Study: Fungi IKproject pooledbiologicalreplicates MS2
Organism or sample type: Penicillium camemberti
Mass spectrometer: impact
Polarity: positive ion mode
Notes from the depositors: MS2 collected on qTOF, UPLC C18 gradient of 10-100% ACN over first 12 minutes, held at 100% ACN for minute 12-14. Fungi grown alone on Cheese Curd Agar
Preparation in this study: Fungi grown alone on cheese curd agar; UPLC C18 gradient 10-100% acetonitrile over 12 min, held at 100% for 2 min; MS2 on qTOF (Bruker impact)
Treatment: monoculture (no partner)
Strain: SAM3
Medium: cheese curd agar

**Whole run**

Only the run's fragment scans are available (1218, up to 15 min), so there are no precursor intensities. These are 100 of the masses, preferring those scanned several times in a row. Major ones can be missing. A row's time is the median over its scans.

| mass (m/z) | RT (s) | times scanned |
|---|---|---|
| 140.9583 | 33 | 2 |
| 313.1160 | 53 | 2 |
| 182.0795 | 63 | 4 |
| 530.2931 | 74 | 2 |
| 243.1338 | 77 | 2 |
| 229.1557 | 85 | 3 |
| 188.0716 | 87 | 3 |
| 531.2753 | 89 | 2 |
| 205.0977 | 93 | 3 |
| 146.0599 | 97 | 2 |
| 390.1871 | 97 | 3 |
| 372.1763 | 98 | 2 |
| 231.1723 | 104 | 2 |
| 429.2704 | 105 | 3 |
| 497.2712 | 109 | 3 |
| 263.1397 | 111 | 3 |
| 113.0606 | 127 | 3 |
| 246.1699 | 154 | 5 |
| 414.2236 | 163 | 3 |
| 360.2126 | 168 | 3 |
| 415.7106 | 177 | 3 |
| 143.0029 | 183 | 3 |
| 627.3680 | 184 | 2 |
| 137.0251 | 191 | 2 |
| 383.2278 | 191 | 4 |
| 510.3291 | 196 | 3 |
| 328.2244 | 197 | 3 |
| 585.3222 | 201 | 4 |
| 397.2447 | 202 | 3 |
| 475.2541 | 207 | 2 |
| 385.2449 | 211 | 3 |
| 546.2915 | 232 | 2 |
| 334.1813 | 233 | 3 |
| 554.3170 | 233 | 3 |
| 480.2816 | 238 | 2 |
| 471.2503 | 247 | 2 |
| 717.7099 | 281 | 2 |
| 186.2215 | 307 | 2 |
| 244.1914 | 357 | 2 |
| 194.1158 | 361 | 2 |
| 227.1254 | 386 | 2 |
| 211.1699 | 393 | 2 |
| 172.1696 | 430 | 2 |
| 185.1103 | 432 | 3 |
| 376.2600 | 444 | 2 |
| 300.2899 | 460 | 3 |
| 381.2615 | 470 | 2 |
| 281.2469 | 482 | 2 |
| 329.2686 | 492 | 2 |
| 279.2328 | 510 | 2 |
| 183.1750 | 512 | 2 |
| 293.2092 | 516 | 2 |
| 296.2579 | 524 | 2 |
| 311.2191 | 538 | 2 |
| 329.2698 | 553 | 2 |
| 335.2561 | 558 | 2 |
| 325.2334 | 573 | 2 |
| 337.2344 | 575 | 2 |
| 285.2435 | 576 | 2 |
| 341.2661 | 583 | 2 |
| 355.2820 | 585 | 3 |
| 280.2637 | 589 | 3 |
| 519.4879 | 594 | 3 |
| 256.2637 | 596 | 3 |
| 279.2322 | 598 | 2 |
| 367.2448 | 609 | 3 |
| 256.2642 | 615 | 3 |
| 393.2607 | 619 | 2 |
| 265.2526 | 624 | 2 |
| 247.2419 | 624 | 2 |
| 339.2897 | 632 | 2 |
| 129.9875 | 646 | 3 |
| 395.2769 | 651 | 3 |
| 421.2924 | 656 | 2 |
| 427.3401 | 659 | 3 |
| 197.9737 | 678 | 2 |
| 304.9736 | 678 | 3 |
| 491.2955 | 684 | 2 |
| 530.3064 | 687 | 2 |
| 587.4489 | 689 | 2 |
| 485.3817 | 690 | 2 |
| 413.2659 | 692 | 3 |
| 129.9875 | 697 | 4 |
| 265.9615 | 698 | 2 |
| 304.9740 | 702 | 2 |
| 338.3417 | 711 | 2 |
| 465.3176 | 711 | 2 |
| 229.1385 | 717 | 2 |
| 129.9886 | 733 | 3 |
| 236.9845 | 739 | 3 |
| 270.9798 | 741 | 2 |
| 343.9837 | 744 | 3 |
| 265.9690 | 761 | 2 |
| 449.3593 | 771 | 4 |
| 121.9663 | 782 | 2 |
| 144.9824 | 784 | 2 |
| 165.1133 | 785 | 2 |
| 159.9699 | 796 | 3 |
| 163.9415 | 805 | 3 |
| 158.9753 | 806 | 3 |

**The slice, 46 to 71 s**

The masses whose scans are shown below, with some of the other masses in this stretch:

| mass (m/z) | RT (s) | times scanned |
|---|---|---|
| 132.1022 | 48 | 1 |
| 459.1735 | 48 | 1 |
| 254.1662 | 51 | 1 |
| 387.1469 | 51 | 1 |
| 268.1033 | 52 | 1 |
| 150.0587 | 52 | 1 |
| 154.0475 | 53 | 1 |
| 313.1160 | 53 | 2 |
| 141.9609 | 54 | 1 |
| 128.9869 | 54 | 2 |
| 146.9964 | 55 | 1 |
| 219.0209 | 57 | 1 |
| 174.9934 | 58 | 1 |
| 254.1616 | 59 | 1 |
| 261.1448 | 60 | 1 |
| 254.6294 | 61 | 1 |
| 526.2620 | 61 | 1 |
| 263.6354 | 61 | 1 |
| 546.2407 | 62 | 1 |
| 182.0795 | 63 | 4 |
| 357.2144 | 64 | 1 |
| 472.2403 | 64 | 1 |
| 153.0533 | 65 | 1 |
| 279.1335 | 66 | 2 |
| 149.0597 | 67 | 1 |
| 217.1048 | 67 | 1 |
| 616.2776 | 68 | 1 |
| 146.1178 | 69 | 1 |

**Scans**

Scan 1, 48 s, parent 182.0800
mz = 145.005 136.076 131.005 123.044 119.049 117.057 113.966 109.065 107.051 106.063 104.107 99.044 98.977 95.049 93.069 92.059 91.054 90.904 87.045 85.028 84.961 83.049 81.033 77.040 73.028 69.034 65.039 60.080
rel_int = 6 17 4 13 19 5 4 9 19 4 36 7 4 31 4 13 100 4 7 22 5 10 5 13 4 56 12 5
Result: Likely Tyrosine, NC(Cc1ccc(O)cc1)C(=O)O (C9H11NO3, [M+H]+). This scan alone may not settle the call. Estimated probability 0.75.
Chance of each structure for C9H11NO3 [M+H]+:
  Tyrosine, NC(Cc1ccc(O)cc1)C(=O)O, p=75%
  other, p=25%
Peaks:
  65.039 C5H5+
  69.034 C4H5O+
  77.040 C6H5+ phenyl
  81.033 C5H5O+
  83.049 C5H7O+ (C4H5NO2 lost)
  85.028 C4H5O2+ (C5H7NO lost)
  87.045 C4H7O2+ (C5H5NO lost)
  91.054 C7H7+ benzyl/tropylium
  93.069 C7H9+ (C2H3NO3 lost)
  95.049 C6H7O+ (piece *c1ccc(O)cc1)
  99.044 C5H7O2+ (C4H5NO lost)
  107.051 C7H7O+ hydroxybenzyl
  109.065 C7H9O+ (piece *Cc1ccc(O)cc1)
  119.049 C8H7O+ (CH5NO2 lost)
  123.044 C7H7O2+ (C2H5NO lost)
  136.076 C8H10NO+ tyrosine immonium

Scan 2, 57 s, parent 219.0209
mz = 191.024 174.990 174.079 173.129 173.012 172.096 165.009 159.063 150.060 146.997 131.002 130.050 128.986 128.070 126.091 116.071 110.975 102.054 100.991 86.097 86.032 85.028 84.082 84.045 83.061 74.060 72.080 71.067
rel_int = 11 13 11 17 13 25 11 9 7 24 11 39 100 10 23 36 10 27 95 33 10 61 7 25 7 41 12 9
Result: No confident match or formula.

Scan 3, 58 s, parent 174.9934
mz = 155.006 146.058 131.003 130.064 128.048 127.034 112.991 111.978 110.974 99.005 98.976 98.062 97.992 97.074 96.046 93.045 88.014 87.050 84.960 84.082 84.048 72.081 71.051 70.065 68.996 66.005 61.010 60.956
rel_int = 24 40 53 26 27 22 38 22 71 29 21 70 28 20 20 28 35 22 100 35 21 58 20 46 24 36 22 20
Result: Losses from the precursor: CO2 to 131.003.

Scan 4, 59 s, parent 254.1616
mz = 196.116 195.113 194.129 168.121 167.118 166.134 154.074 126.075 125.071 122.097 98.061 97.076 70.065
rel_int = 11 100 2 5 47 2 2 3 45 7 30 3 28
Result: [M+H]+ of C11H19N5O2; a weak lead is Verpacamide A, NC(N)=NCCCC1NC(=O)C2CCCN2C1=O or something close to it. Estimated probability 0.68.
Peaks:
  70.065 C4H8N+
  98.061 C5H8NO+
  122.097 C8H12N+
  125.071 C6H9N2O+
  167.118 C9H15N2O+ (C2H5N3O lost)
  195.113 C10H15N2O2+ (CH5N3 lost)

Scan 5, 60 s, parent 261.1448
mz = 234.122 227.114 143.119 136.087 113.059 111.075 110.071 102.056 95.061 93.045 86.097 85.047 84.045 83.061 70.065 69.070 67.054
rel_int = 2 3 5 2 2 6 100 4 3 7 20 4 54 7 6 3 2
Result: Ion formula probably C11H21N2O5+. This spectrum alone may not be enough to confirm it.

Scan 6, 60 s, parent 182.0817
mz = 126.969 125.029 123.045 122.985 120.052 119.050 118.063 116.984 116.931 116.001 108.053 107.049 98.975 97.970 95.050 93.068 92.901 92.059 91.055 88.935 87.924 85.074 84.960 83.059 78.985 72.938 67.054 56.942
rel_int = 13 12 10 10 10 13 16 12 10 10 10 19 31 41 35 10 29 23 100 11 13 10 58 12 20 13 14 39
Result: Composition C9H12NO3+; not identified further. Much of the strong signal is not assigned to this ion.

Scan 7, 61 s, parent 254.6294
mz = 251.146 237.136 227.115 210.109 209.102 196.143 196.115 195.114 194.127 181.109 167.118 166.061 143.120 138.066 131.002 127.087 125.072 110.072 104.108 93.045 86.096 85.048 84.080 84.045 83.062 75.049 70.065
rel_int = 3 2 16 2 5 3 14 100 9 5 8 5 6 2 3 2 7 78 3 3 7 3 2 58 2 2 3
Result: Unassigned.

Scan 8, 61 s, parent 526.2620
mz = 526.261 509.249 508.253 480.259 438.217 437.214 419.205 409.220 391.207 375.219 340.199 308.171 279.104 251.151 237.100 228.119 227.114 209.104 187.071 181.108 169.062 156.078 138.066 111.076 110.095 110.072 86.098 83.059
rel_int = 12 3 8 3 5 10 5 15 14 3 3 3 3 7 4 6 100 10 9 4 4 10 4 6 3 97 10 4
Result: Likely formula C22H35N7O8 ([M+H]+, ion C22H36N7O8+). Estimated probability 0.96. Class: Polypeptides.
Chance of each structure for C22H35N7O8 [M+H]+:
  CCC(C)C(NC(=O)CNC(=O)C(N)CCC(=O)O)C(=O)NC(Cc1cnc[nH]1)C(=O)NC(C)C(=O)O (in silico), p=14%
  CC(C)CC(NC(=O)CNC(=O)C(N)CCC(=O)O)C(=O)NC(Cc1cnc[nH]1)C(=O)NC(C)C(=O)O, p=8%
  other, p=78%
Peaks:
  110.072 C5H8N3+
  156.078 C6H10N3O2+
  169.062 C7H9N2O3+
  187.071 C7H11N2O4+
  409.220 C18H29N6O5+
  419.205 C19H27N6O5+
  437.214 C19H29N6O6+ (C3H7NO2 lost)
  508.253 C22H34N7O7+ (H2O lost)
  526.261 C22H36N7O8+ (precursor)

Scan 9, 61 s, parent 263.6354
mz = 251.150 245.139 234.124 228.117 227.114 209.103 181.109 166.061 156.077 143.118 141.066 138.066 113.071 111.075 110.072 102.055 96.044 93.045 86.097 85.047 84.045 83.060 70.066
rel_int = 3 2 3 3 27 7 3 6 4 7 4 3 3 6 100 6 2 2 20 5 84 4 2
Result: No confident match or formula.

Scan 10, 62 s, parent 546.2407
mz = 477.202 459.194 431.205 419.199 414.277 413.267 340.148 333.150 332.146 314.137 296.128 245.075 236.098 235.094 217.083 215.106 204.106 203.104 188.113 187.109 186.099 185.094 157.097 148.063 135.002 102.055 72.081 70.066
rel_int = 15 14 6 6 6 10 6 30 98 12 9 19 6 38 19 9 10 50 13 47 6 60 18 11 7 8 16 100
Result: Likely formula C22H35N5O11 ([M+H]+, ion C22H36N5O11+). Estimated probability 0.93.
Chance of each structure for C22H35N5O11 [M+H]+:
  CC(C)C(NC(=O)C(N)CC(=O)O)C(=O)N1CCCC1C(=O)NC(CO)C(=O)NC(CCC(=O)O)C(=O)O (in silico), p=22%
  other, p=78%
Peaks:
  70.066 C4H8N+
  72.081 C4H10N+
  102.055 C4H8NO2+
  148.063 C8H8N2O+•
  157.097 C7H13N2O2+
  185.094 C8H13N2O3+
  187.109 C8H15N2O3+
  203.104 C8H15N2O4+
  217.083 C8H13N2O5+
  235.094 C8H15N2O6+
  314.137 C13H20N3O6+
  332.146 C13H22N3O7+
  340.148 C10H22N5O8+
  413.267 C19H35N5O5+•
  419.199 C13H31N4O11+
  431.205 C19H31N2O9+

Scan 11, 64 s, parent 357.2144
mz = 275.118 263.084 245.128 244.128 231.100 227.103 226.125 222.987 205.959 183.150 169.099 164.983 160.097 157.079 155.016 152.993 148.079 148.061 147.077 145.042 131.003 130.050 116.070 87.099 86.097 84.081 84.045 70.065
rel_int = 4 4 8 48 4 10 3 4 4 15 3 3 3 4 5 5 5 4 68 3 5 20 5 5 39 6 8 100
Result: Likely formula C16H28N4O5 ([M+H]+, ion C16H29N4O5+). Estimated probability 0.96.
Chance of each structure for C16H28N4O5 [M+H]+:
  Leu-Pro-Gln, CC(C)CC(N)C(=O)N1CCCC1C(=O)NC(CCC(N)=O)C(=O)O, p=24%
  Ile-Pro-Gln, CCC(C)C(N)C(=O)N1CCCC1C(=O)NC(CCC(N)=O)C(=O)O, p=15%
  other, p=61%
Peaks:
  70.065 C4H8N+
  84.045 C4H6NO+
  84.081 C5H10N+
  86.097 C5H12N+
  130.050 C5H8NO3+
  147.077 C5H11N2O3+
  183.150 C10H19N2O+
  227.103 C10H15N2O4+
  245.128 C14H17N2O2+

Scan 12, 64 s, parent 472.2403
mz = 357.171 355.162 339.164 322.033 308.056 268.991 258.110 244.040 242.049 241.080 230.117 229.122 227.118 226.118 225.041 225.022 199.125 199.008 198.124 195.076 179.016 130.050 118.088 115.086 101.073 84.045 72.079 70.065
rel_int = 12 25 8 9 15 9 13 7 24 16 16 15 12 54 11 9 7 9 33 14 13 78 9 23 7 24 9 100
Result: Ion formula probably C20H34N5O8+. Estimated probability 0.59.
Peaks:
  70.065 C4H8N+
  84.045 C4H6NO+
  118.088 C5H12NO2+
  130.050 C5H8NO3+
  195.076 C9H11N2O3+
  198.124 C9H16N3O2+
  226.118 C10H16N3O3+
  227.118 C14H15N2O+
  229.122 C15H17O2+
  258.110 C10H16N3O5+
  355.162 C15H23N4O6+
  357.171 C19H23N3O4+•

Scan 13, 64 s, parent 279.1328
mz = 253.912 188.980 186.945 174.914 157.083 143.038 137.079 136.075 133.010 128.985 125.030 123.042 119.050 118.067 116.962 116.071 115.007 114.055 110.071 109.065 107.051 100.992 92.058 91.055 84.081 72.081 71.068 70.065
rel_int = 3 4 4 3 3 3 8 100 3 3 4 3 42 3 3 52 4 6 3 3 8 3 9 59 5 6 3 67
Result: Likely formula C14H18N2O4 ([M+H]+, ion C14H19N2O4+). Estimated probability 0.94.
Peaks:
  70.065 C4H8N+
  72.081 C4H10N+
  84.081 C5H10N+
  91.055 C7H7+
  107.051 C7H7O+
  114.055 C5H8NO2+
  116.071 C5H10NO2+
  119.050 C8H7O+
  136.075 C8H10NO+

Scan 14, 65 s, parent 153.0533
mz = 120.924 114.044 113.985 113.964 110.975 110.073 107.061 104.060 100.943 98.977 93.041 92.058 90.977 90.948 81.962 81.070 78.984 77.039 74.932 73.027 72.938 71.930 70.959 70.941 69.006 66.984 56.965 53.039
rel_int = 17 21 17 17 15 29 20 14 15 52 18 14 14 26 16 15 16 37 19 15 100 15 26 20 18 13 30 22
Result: Small ions: 107.061 C6H7N2+, 81.070 C6H9+, 77.039 C6H5+, 53.039 C4H5+.

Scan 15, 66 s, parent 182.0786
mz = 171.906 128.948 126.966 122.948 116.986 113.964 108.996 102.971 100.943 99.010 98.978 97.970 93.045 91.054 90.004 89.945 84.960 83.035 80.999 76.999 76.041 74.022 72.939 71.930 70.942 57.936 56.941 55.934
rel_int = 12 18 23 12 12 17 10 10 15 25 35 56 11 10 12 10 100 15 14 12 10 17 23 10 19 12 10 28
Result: No confident match or formula.

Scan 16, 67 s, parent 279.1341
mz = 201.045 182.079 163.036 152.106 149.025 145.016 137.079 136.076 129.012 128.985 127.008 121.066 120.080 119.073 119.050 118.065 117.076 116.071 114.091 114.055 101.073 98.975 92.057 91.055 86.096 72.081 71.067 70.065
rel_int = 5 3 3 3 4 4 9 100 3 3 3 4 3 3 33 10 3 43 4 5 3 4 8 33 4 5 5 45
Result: Level 3: C14H18N2O4 | [M+H]+ | tyrosyl-proline or isomer | NC(Cc1ccc(O)cc1)C(=O)N1CCCC1C(=O)O.
Peaks:
  70.065 C4H8N+
  72.081 C4H10N+
  86.096 C5H12N+
  91.055 C7H7+
  114.055 C5H8NO2+
  116.071 C5H10NO2+
  118.065 C8H8N+
  119.050 C8H7O+
  120.080 C8H10N+
  121.066 C8H9O+
  136.076 C8H10NO+
  149.025 C8H5O3+

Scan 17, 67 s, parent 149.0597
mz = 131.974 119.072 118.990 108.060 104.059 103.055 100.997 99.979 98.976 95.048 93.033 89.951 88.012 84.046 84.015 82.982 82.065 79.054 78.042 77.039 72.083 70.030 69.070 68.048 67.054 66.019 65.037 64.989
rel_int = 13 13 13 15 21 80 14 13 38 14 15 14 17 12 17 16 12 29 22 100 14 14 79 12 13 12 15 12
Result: Losses from the precursor: CH2O2 to 103.055. Small ions: 103.055 C8H7+, 77.039 C6H5+, 69.070 C5H9+, 67.054 C5H7+.

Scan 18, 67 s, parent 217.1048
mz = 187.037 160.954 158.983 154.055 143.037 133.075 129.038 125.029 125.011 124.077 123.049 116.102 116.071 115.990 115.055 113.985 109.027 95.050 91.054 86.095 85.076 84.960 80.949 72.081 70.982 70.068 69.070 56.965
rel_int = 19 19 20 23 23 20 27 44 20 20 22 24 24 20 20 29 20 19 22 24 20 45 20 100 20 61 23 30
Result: Small ions: 115.055 C9H7+, 91.054 C7H7+, 85.076 C4H9N2+, 72.081 C4H10N+, 69.070 C5H9+. Often a marker: 91.054 (benzyl or tropylium); isomers are possible.

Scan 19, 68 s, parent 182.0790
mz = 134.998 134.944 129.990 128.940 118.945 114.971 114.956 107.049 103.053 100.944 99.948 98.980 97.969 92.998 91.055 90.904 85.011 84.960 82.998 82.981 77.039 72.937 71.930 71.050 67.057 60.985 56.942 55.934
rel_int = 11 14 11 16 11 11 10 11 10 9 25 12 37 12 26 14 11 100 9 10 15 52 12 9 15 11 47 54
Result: Small ions: 71.050 C4H7O+.

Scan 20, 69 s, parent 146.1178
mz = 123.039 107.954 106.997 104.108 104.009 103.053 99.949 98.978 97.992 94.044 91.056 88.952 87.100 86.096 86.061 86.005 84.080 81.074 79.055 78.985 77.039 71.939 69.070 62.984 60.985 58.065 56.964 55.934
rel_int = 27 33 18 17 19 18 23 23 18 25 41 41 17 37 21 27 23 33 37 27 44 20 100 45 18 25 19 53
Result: Composition C7H16NO2+; not identified further. Much of the strong signal is not assigned to this ion.

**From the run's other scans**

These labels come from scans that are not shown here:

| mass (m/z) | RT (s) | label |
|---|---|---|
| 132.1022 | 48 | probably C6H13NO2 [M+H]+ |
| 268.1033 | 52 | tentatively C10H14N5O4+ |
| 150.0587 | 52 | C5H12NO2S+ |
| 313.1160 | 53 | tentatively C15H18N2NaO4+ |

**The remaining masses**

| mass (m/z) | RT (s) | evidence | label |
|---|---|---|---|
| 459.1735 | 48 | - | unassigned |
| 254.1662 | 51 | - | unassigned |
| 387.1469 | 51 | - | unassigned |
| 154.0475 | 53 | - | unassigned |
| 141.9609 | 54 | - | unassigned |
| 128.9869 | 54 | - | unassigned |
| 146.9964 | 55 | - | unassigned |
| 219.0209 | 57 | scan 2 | unassigned |
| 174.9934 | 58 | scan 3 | unassigned |
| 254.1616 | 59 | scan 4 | tentatively Verpacamide A or an isomer, C11H19N5O2 [M+H]+ |
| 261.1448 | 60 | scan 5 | tentatively C11H21N2O5+ |
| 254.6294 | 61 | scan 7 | unassigned |
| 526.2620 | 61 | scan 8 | probably C22H35N7O8 [M+H]+ |
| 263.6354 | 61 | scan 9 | unassigned |
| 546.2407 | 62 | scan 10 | probably C22H35N5O11 [M+H]+ |
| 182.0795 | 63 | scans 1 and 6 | likely Tyrosine, C9H11NO3 [M+H]+ |
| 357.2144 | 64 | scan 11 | probably C16H28N4O5 [M+H]+ |
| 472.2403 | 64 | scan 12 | tentatively C20H34N5O8+ |
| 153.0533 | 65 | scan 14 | unassigned |
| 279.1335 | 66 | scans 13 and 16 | tentatively tyrosyl-proline or an isomer, C14H18N2O4 [M+H]+ |
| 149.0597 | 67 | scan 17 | unassigned |
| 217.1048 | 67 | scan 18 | unassigned |
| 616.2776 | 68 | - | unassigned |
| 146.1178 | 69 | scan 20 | probably C7H16NO2+ (the spectrum may be mixed) |